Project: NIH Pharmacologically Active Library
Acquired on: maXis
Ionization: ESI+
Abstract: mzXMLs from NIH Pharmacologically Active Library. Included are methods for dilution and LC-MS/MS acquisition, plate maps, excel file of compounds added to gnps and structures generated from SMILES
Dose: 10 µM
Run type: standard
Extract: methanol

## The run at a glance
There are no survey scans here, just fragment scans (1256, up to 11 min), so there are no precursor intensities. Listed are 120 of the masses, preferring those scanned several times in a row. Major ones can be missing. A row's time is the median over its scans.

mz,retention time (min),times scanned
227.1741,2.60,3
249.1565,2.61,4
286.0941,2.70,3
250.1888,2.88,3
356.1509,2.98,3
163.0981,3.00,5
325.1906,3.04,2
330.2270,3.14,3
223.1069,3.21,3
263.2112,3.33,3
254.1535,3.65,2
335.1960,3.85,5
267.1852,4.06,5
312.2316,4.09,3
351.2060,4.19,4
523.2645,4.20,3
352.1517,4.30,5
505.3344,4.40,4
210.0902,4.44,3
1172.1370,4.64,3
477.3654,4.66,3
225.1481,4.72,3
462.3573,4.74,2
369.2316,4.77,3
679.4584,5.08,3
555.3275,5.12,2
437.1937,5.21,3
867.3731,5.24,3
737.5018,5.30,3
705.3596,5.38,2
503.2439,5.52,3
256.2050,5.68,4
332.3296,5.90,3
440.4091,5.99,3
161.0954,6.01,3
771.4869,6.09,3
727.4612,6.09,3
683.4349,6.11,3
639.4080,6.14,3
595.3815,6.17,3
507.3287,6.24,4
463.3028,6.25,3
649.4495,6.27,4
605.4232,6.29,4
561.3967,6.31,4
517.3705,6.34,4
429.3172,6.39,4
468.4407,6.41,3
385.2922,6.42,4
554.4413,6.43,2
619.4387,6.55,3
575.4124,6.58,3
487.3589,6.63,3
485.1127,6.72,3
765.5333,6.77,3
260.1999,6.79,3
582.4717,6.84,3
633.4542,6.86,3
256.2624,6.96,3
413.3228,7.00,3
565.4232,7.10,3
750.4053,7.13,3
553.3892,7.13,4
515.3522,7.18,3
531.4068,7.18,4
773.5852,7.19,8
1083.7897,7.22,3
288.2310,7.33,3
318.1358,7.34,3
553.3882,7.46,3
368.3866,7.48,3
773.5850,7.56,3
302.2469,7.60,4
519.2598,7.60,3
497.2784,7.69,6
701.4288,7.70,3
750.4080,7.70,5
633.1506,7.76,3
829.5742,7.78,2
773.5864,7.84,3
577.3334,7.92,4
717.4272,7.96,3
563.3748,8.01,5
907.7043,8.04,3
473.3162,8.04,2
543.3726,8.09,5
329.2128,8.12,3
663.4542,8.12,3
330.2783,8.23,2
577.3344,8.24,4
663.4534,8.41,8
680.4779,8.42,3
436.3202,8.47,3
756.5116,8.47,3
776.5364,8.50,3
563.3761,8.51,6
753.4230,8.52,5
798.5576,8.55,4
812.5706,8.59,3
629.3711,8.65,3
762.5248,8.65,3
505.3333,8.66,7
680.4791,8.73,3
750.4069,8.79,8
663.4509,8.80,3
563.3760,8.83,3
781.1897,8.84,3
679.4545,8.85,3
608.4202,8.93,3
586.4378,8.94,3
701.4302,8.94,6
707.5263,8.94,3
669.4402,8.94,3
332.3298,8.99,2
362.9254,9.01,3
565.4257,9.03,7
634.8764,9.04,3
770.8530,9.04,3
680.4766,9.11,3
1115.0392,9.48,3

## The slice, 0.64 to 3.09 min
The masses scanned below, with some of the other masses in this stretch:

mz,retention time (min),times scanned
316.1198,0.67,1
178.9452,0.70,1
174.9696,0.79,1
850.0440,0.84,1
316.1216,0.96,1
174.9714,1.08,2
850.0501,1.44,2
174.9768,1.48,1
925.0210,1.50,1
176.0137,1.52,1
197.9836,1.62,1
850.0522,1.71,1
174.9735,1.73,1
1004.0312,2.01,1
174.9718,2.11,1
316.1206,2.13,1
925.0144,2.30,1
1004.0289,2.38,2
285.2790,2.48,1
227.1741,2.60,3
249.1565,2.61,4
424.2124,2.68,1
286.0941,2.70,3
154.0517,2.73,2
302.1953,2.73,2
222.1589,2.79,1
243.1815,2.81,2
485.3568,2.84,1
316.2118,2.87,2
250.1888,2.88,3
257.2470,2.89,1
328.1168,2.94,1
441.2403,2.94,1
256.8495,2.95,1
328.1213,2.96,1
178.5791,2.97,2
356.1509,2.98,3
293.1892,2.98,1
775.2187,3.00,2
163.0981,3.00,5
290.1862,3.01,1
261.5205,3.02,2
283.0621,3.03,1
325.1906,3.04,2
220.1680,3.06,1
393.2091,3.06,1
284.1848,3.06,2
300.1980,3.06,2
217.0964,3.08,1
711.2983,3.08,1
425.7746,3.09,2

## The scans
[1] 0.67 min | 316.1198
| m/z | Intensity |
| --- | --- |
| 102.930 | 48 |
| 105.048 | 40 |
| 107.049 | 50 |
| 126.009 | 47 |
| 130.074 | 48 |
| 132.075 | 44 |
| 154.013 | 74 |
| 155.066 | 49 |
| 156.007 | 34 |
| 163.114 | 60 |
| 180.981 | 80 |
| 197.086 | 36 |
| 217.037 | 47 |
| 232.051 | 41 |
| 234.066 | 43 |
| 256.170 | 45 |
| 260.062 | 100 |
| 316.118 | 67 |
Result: Ion formula C17H19ClN3O+; adduct and structure open. Much of the strong signal is not assigned to this ion.

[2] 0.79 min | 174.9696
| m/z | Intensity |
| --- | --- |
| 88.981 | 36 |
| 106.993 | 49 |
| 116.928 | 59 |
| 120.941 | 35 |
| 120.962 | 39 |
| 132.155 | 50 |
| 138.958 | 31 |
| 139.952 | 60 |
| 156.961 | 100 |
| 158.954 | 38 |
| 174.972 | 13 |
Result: Likely inorganic or metal-containing ion. This scan alone may not settle the call.

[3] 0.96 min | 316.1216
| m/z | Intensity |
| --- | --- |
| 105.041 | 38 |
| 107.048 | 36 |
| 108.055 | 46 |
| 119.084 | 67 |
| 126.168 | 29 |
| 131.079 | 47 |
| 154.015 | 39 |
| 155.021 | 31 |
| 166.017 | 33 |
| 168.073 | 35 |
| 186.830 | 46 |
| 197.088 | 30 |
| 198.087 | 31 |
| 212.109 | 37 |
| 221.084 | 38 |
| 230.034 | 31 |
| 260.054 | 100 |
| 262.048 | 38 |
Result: Best ion formula, uncertain: C17H19ClN3O+. Much of the strong signal is not assigned to this ion.

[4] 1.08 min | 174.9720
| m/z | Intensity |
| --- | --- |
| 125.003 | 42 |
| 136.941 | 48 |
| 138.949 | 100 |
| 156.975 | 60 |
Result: Likely inorganic or metal-containing ion. This scan alone may not settle the call.

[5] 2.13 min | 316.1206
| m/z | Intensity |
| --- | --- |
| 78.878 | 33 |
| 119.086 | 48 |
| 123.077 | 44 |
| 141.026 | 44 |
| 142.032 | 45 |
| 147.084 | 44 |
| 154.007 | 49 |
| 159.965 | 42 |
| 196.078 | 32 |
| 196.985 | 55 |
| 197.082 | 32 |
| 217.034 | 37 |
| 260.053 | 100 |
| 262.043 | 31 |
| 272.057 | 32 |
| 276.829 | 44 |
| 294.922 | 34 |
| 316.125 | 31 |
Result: Best ion formula, uncertain: C17H19ClN3O+. Much of the strong signal is not assigned to this ion.

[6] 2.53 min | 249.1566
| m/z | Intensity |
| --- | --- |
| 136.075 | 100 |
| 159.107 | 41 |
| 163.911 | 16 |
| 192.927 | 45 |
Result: Ion formula C12H22N2NaO2+; adduct and structure open. This scan alone may not settle the call. Much of the strong signal is not assigned to this ion.

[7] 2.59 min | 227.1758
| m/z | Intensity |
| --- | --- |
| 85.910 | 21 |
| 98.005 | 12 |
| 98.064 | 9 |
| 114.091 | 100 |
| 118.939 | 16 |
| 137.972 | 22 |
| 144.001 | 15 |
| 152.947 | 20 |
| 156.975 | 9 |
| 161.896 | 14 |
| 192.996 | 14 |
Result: Ion formula C12H23N2O2+; adduct and structure open. This scan alone may not settle the call. Much of the strong signal is not assigned to this ion.

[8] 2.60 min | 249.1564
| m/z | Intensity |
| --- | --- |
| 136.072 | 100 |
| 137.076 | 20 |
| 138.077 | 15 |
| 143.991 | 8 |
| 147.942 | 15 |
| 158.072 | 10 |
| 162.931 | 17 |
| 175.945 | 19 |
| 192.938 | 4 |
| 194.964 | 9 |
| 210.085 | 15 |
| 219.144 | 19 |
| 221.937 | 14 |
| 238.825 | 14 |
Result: Ion formula C12H22N2NaO2+; adduct and structure open. This scan alone may not settle the call.

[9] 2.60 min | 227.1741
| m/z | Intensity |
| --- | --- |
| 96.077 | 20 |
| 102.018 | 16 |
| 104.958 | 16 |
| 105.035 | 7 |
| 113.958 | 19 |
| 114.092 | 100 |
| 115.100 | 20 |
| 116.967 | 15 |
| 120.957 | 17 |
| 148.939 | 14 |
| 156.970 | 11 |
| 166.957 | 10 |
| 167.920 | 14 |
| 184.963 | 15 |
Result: Ion formula C12H23N2O2+; adduct and structure open. This scan alone may not settle the call. Much of the strong signal is not assigned to this ion.

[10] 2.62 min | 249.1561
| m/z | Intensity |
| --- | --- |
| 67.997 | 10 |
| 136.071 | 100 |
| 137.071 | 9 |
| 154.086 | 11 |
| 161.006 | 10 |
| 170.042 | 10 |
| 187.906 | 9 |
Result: Ion formula C12H22N2NaO2+; adduct and structure open.
Peaks: m/z 136.071 C6H11NNaO+ | m/z 137.071 C7H9N2O+ | m/z 154.086 C8H12NO2+

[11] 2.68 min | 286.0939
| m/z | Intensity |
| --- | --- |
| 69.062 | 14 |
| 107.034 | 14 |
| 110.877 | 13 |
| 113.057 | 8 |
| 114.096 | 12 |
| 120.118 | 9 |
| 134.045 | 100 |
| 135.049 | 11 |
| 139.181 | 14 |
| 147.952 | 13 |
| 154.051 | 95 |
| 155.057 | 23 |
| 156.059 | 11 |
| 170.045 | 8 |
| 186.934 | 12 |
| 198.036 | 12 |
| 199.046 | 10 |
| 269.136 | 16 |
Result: [M+H]+ of C10H12FN5O4; best candidate, uncertain: Fludarabine, Nc1nc(F)nc2c1ncn2C1OC(CO)C(O)C1O. Likely class: Purine nucleosides.
Peaks: m/z 199.046 C6H7N4O4+
Structure candidates for C10H12FN5O4 [M+H]+, most likely first: Fludarabine, Nc1nc(F)nc2c1ncn2C1OC(CO)C(O)C1O: 57% | other: 43%

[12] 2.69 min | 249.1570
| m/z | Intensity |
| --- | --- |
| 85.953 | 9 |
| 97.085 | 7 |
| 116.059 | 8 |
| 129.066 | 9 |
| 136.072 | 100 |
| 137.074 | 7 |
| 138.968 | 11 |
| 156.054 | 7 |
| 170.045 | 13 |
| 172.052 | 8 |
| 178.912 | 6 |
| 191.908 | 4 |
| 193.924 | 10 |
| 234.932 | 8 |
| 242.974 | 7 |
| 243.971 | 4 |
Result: Ion formula C12H22N2NaO2+; adduct and structure open. This scan alone may not settle the call.
Peaks: m/z 136.072 C6H11NNaO+

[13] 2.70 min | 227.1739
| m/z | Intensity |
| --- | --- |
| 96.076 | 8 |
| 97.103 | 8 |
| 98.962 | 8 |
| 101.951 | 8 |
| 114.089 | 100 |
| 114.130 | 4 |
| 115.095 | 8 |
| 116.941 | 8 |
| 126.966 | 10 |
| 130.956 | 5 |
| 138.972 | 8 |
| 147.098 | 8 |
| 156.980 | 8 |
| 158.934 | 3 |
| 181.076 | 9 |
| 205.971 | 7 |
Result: Best ion formula, uncertain: C12H23N2O2+. This scan alone may not settle the call.
Peaks: m/z 97.103 C7H13+ | m/z 114.089 C6H12NO+

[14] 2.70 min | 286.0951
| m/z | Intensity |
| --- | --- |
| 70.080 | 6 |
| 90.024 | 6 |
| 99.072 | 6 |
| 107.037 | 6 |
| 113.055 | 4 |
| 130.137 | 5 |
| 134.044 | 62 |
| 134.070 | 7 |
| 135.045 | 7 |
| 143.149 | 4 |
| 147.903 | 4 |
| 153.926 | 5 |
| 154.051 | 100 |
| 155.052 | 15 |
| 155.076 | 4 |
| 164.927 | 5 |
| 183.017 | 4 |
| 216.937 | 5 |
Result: [M+H]+ of C10H12FN5O4; best candidate, uncertain: Fludarabine, Nc1nc(F)nc2c1ncn2C1OC(CO)C(O)C1O. Likely class: Purine nucleosides.
Peaks: m/z 134.070 C7H8N3+ | m/z 154.051 C5H5FN5+
Structure candidates for C10H12FN5O4 [M+H]+, most likely first: Fludarabine, Nc1nc(F)nc2c1ncn2C1OC(CO)C(O)C1O: 66% | Nc1nc(F)nc2c1ncn2C1(CO)OCC(O)C1O: 6% | OCC1OC(Nc2nc(F)nc3nc[nH]c23)C(O)C1O: 6% | other: 22%

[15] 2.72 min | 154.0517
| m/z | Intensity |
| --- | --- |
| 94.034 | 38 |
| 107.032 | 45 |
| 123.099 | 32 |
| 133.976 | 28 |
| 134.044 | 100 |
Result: C5H4FN5, seen as [M+H]+; assigned to 2-Fluoroadenine, Nc1nc(F)nc2nc[nH]c12. Much of the strong signal is not assigned to this ion.

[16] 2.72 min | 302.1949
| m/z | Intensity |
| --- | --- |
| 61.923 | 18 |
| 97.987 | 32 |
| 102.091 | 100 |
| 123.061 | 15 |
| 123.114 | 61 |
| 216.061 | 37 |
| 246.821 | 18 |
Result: Ion formula C15H28NO5+; adduct and structure open. This scan alone may not settle the call. Much of the strong signal is not assigned to this ion.

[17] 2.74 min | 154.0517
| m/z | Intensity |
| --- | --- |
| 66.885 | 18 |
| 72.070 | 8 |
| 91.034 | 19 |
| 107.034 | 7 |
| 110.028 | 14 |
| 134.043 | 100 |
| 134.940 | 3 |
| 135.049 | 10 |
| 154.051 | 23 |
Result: [M+H]+ of C5H4FN5; best candidate, uncertain: 2-Fluoroadenine, Nc1nc(F)nc2nc[nH]c12. Much of the strong signal is not assigned to this ion.

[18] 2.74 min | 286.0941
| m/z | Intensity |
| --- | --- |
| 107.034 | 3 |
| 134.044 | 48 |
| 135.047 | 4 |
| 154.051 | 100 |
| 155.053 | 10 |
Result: [M+H]+ of C10H12FN5O4; best candidate, uncertain: Fludarabine, Nc1nc(F)nc2c1ncn2C1OC(CO)C(O)C1O. Likely class: Purine nucleosides.
Structure candidates for C10H12FN5O4 [M+H]+, most likely first: Fludarabine, Nc1nc(F)nc2c1ncn2C1OC(CO)C(O)C1O: 68% | Nc1nc(F)nc2c1ncn2C1(CO)OCC(O)C1O: 6% | OCC1OC(Nc2nc(F)nc3nc[nH]c23)C(O)C1O: 6% | other: 20%

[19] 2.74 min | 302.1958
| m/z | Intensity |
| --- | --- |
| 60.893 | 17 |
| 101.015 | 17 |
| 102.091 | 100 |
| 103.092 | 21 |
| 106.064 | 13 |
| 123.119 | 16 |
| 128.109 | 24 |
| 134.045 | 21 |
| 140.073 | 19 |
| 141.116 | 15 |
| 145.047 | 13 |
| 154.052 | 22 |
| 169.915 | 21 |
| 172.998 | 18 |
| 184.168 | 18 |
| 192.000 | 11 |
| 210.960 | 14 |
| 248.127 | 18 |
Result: Ion formula C15H28NO5+; adduct and structure open. This scan alone may not settle the call. Much of the strong signal is not assigned to this ion.

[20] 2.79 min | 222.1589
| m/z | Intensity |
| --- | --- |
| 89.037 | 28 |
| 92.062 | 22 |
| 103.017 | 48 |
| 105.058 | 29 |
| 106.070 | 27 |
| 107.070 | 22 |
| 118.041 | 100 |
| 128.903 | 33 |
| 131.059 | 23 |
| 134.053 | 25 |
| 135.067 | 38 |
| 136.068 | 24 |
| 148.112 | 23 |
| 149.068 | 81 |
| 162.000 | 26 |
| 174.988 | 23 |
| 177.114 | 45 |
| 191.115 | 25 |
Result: C12H19N3O, seen as [M+H]+; assigned to Procarbazine, CNNCc1ccc(C(=O)NC(C)C)cc1. Much of the strong signal is not assigned to this ion.

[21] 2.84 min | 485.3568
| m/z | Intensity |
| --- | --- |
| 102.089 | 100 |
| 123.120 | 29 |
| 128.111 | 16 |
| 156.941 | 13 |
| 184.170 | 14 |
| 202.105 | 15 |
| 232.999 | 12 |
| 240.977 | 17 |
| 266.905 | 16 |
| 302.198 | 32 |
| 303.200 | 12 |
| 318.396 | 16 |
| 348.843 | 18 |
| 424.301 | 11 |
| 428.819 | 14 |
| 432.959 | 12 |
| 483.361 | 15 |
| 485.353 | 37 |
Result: Ion formula C26H49N2O6+; adduct and structure open. This scan alone may not settle the call.

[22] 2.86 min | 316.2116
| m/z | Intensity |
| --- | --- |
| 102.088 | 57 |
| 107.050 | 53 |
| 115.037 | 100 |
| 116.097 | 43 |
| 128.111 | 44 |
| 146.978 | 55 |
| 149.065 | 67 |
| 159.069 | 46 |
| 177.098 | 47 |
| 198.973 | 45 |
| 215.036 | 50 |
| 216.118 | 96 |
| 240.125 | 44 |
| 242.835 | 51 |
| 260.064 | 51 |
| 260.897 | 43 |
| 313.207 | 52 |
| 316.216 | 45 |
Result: Best ion formula, uncertain: C16H30NO5+. This scan alone may not settle the call. Much of the strong signal is not assigned to this ion.

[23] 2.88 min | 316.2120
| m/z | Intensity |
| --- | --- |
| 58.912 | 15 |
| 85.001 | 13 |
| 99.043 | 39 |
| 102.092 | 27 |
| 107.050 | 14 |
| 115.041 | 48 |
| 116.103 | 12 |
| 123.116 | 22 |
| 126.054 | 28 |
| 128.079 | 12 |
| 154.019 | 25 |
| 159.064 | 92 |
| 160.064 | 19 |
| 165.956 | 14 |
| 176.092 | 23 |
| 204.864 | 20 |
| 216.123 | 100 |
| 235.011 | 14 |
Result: Ion C16H30NO5+, likely [M+H]+ of C16H29NO5; structure open.
Peaks: m/z 99.043 C5H7O2+ | m/z 102.092 C5H12NO+ | m/z 107.050 C7H7O+ | m/z 123.116 C9H15+ | m/z 126.054 C6H8NO2+ | m/z 159.064 C7H11O4+ | m/z 176.092 C7H14NO4+ | m/z 216.123 C10H18NO4+
Structure candidates for C16H29NO5 [M+H]+, most likely first: COC(=O)CCC(=O)OCCN1C(C)(C)CC(O)CC1(C)C: 44% | COC(=O)CCC(=O)OCCN1C(C)(C)CCC(O)C1(C)C: 7% | C=C(CC(=O)OC)OOCCN1C(C)(C)CC(O)CC1(C)C: 4% | other: 45%

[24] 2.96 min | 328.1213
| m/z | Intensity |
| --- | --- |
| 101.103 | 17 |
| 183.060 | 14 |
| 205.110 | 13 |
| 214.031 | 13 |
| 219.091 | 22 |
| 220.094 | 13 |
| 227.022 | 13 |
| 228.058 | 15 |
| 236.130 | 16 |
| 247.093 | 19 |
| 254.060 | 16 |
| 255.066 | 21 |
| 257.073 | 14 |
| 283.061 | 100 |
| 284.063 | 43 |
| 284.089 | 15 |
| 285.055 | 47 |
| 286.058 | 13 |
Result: [M+H]+ of C18H18ClN3O; best candidate, uncertain: desethylamodiaquine, CCNCc1cc(Nc2ccnc3cc(Cl)ccc23)ccc1O. Likely class: Quinolines and derivatives.
Peaks: m/z 228.058 C14H11ClN+ | m/z 255.066 C15H12ClN2+ | m/z 257.073 C16H14ClO+ | m/z 283.061 C16H12ClN2O+
Structure candidates for C18H18ClN3O [M+H]+, most likely first: desethylamodiaquine, CCNCc1cc(Nc2ccnc3cc(Cl)ccc23)ccc1O: 61% | CN(C)Cc1cc(Nc2ccnc3cc(Cl)ccc23)ccc1O: 8% | other: 31%

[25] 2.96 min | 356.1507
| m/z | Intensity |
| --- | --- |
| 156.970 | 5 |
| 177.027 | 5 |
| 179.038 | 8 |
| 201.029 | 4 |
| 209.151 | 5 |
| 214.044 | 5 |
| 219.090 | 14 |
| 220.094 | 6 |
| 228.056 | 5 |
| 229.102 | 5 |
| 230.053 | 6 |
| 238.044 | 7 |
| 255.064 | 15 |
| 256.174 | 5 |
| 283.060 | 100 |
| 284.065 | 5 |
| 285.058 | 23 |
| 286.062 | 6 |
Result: [M+H]+ of C20H22ClN3O; best candidate, uncertain: amodiaquine, CCN(CC)Cc1cc(Nc2ccnc3cc(Cl)ccc23)ccc1O. Likely class: Quinolines and derivatives.
Peaks: m/z 179.038 C9H8ClN2+ | m/z 219.090 C15H11N2+ | m/z 228.056 C14H11ClN+ | m/z 229.102 C18H13+ | m/z 238.044 C15H9ClN+ | m/z 283.060 C16H12ClN2O+
Structure candidates for C20H22ClN3O [M+H]+, most likely first: amodiaquine, CCN(CC)Cc1cc(Nc2ccnc3cc(Cl)ccc23)ccc1O: 61% | Isoquine, CCN(CC)Cc1ccc(Nc2ccnc3cc(Cl)ccc23)cc1O: 5% | other: 34%

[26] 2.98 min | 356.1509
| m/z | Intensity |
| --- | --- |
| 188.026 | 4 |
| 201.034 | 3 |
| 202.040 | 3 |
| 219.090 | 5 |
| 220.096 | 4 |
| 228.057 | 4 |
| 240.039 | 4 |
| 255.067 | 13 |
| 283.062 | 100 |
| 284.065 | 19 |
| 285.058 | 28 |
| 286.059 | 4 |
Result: C20H22ClN3O, seen as [M+H]+; assigned to amodiaquine, CCN(CC)Cc1cc(Nc2ccnc3cc(Cl)ccc23)ccc1O. Likely class: Quinolines and derivatives.
Peaks: m/z 219.090 C15H11N2+ | m/z 255.067 C15H12ClN2+ | m/z 283.062 C16H12ClN2O+ (piece *Cc1cc(Nc2ccnc3cc(Cl)ccc23)ccc1O)
Structure candidates for C20H22ClN3O [M+H]+, most likely first: amodiaquine, CCN(CC)Cc1cc(Nc2ccnc3cc(Cl)ccc23)ccc1O: 98% | other: 2%

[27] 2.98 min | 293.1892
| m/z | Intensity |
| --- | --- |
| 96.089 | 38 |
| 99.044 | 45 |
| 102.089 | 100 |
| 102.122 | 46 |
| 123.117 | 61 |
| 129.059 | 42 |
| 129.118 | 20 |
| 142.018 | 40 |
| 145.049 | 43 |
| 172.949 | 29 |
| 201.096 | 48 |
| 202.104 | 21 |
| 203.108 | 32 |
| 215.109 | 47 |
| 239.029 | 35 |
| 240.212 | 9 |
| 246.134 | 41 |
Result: Best ion formula, uncertain: C16H25N2O3+. This scan alone may not settle the call. Much of the strong signal is not assigned to this ion.

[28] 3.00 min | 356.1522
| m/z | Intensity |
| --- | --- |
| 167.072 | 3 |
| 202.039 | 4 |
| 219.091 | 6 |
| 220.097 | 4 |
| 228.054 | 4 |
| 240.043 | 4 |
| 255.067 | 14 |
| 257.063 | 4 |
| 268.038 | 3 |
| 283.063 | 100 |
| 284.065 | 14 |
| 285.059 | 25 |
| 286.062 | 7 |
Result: C20H22ClN3O, seen as [M+H]+; assigned to amodiaquine, CCN(CC)Cc1cc(Nc2ccnc3cc(Cl)ccc23)ccc1O. Likely class: Quinolines and derivatives.
Peaks: m/z 202.039 C12H9ClN+ | m/z 255.067 C15H12ClN2+ | m/z 283.063 C16H12ClN2O+ (piece *Cc1cc(Nc2ccnc3cc(Cl)ccc23)ccc1O)
Structure candidates for C20H22ClN3O [M+H]+, most likely first: amodiaquine, CCN(CC)Cc1cc(Nc2ccnc3cc(Cl)ccc23)ccc1O: 98% | other: 2%

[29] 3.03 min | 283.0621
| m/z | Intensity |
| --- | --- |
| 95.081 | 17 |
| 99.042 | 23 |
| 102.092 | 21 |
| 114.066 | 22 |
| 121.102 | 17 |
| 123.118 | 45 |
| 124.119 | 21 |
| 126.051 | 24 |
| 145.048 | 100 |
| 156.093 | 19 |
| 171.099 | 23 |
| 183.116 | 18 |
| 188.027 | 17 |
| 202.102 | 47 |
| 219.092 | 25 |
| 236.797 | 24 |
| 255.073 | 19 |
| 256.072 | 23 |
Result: Ion formula C16H12ClN2O+; adduct and structure open. May be an in-source fragment. Much of the strong signal is not assigned to this ion.

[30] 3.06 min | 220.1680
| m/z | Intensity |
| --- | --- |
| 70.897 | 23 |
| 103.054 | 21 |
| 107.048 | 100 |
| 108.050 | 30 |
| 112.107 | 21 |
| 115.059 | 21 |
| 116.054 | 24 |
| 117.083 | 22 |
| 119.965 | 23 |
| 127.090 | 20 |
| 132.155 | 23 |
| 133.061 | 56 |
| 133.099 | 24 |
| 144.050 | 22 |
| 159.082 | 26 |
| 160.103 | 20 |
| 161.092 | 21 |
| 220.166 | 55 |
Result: [M+H]+ of C14H21NO; best candidate, uncertain: Preclamol, CCCN1CCCC(c2cccc(O)c2)C1. Much of the strong signal is not assigned to this ion.

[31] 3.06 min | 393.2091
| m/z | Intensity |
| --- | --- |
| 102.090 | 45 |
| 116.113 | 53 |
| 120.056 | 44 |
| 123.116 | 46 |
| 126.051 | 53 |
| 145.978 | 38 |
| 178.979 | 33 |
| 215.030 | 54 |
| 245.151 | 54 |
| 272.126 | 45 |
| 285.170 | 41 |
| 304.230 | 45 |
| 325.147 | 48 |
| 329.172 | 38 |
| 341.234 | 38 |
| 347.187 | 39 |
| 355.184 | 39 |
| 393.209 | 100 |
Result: Best ion formula, uncertain: C23H26FN4O+. This ion alone may not settle the call.

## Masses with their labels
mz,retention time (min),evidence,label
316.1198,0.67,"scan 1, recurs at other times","probably C17H19ClN3O+ (the spectrum may be mixed) (perhaps background, or a peak's tail)"
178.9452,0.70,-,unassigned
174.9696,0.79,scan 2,probably an inorganic or metal-containing ion
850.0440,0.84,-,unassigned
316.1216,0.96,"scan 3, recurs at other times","tentatively C17H19ClN3O+ (the spectrum may be mixed) (perhaps background, or a peak's tail)"
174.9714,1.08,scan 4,probably an inorganic or metal-containing ion
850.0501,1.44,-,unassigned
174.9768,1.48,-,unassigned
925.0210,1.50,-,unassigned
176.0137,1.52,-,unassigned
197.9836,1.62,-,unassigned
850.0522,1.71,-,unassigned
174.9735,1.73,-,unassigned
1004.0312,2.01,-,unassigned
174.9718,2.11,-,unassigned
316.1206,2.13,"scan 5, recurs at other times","tentatively C17H19ClN3O+ (the spectrum may be mixed) (perhaps background, or a peak's tail)"
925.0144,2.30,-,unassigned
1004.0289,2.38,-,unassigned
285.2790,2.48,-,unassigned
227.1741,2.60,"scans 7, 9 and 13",probably C12H23N2O2+ (the spectrum may be mixed)
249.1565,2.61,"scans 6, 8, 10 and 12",probably C12H22N2NaO2+ (the spectrum may be mixed)
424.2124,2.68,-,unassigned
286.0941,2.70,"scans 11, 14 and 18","tentatively Fludarabine, C10H12FN5O4 [M+H]+"
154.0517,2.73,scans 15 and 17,"likely 2-Fluoroadenine, C5H4FN5 [M+H]+ (the spectrum may be mixed)"
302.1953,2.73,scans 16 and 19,probably C15H28NO5+ (the spectrum may be mixed)
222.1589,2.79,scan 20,"likely Procarbazine, C12H19N3O [M+H]+ (the spectrum may be mixed)"
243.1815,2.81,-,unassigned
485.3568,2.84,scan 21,probably C26H49N2O6+
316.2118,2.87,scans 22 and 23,probably C16H29NO5 [M+H]+
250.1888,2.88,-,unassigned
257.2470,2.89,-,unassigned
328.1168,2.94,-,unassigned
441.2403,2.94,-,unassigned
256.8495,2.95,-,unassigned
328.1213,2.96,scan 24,"tentatively desethylamodiaquine, C18H18ClN3O [M+H]+"
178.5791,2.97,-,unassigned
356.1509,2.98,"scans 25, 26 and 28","amodiaquine, C20H22ClN3O [M+H]+"
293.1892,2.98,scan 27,tentatively C16H25N2O3+ (the spectrum may be mixed)
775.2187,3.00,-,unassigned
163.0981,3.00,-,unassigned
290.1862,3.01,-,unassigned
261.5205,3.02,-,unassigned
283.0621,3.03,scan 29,probably C16H12ClN2O+ (the spectrum may be mixed)
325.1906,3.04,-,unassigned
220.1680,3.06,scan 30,"tentatively Preclamol, C14H21NO [M+H]+ (the spectrum may be mixed)"
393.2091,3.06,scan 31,tentatively C23H26FN4O+
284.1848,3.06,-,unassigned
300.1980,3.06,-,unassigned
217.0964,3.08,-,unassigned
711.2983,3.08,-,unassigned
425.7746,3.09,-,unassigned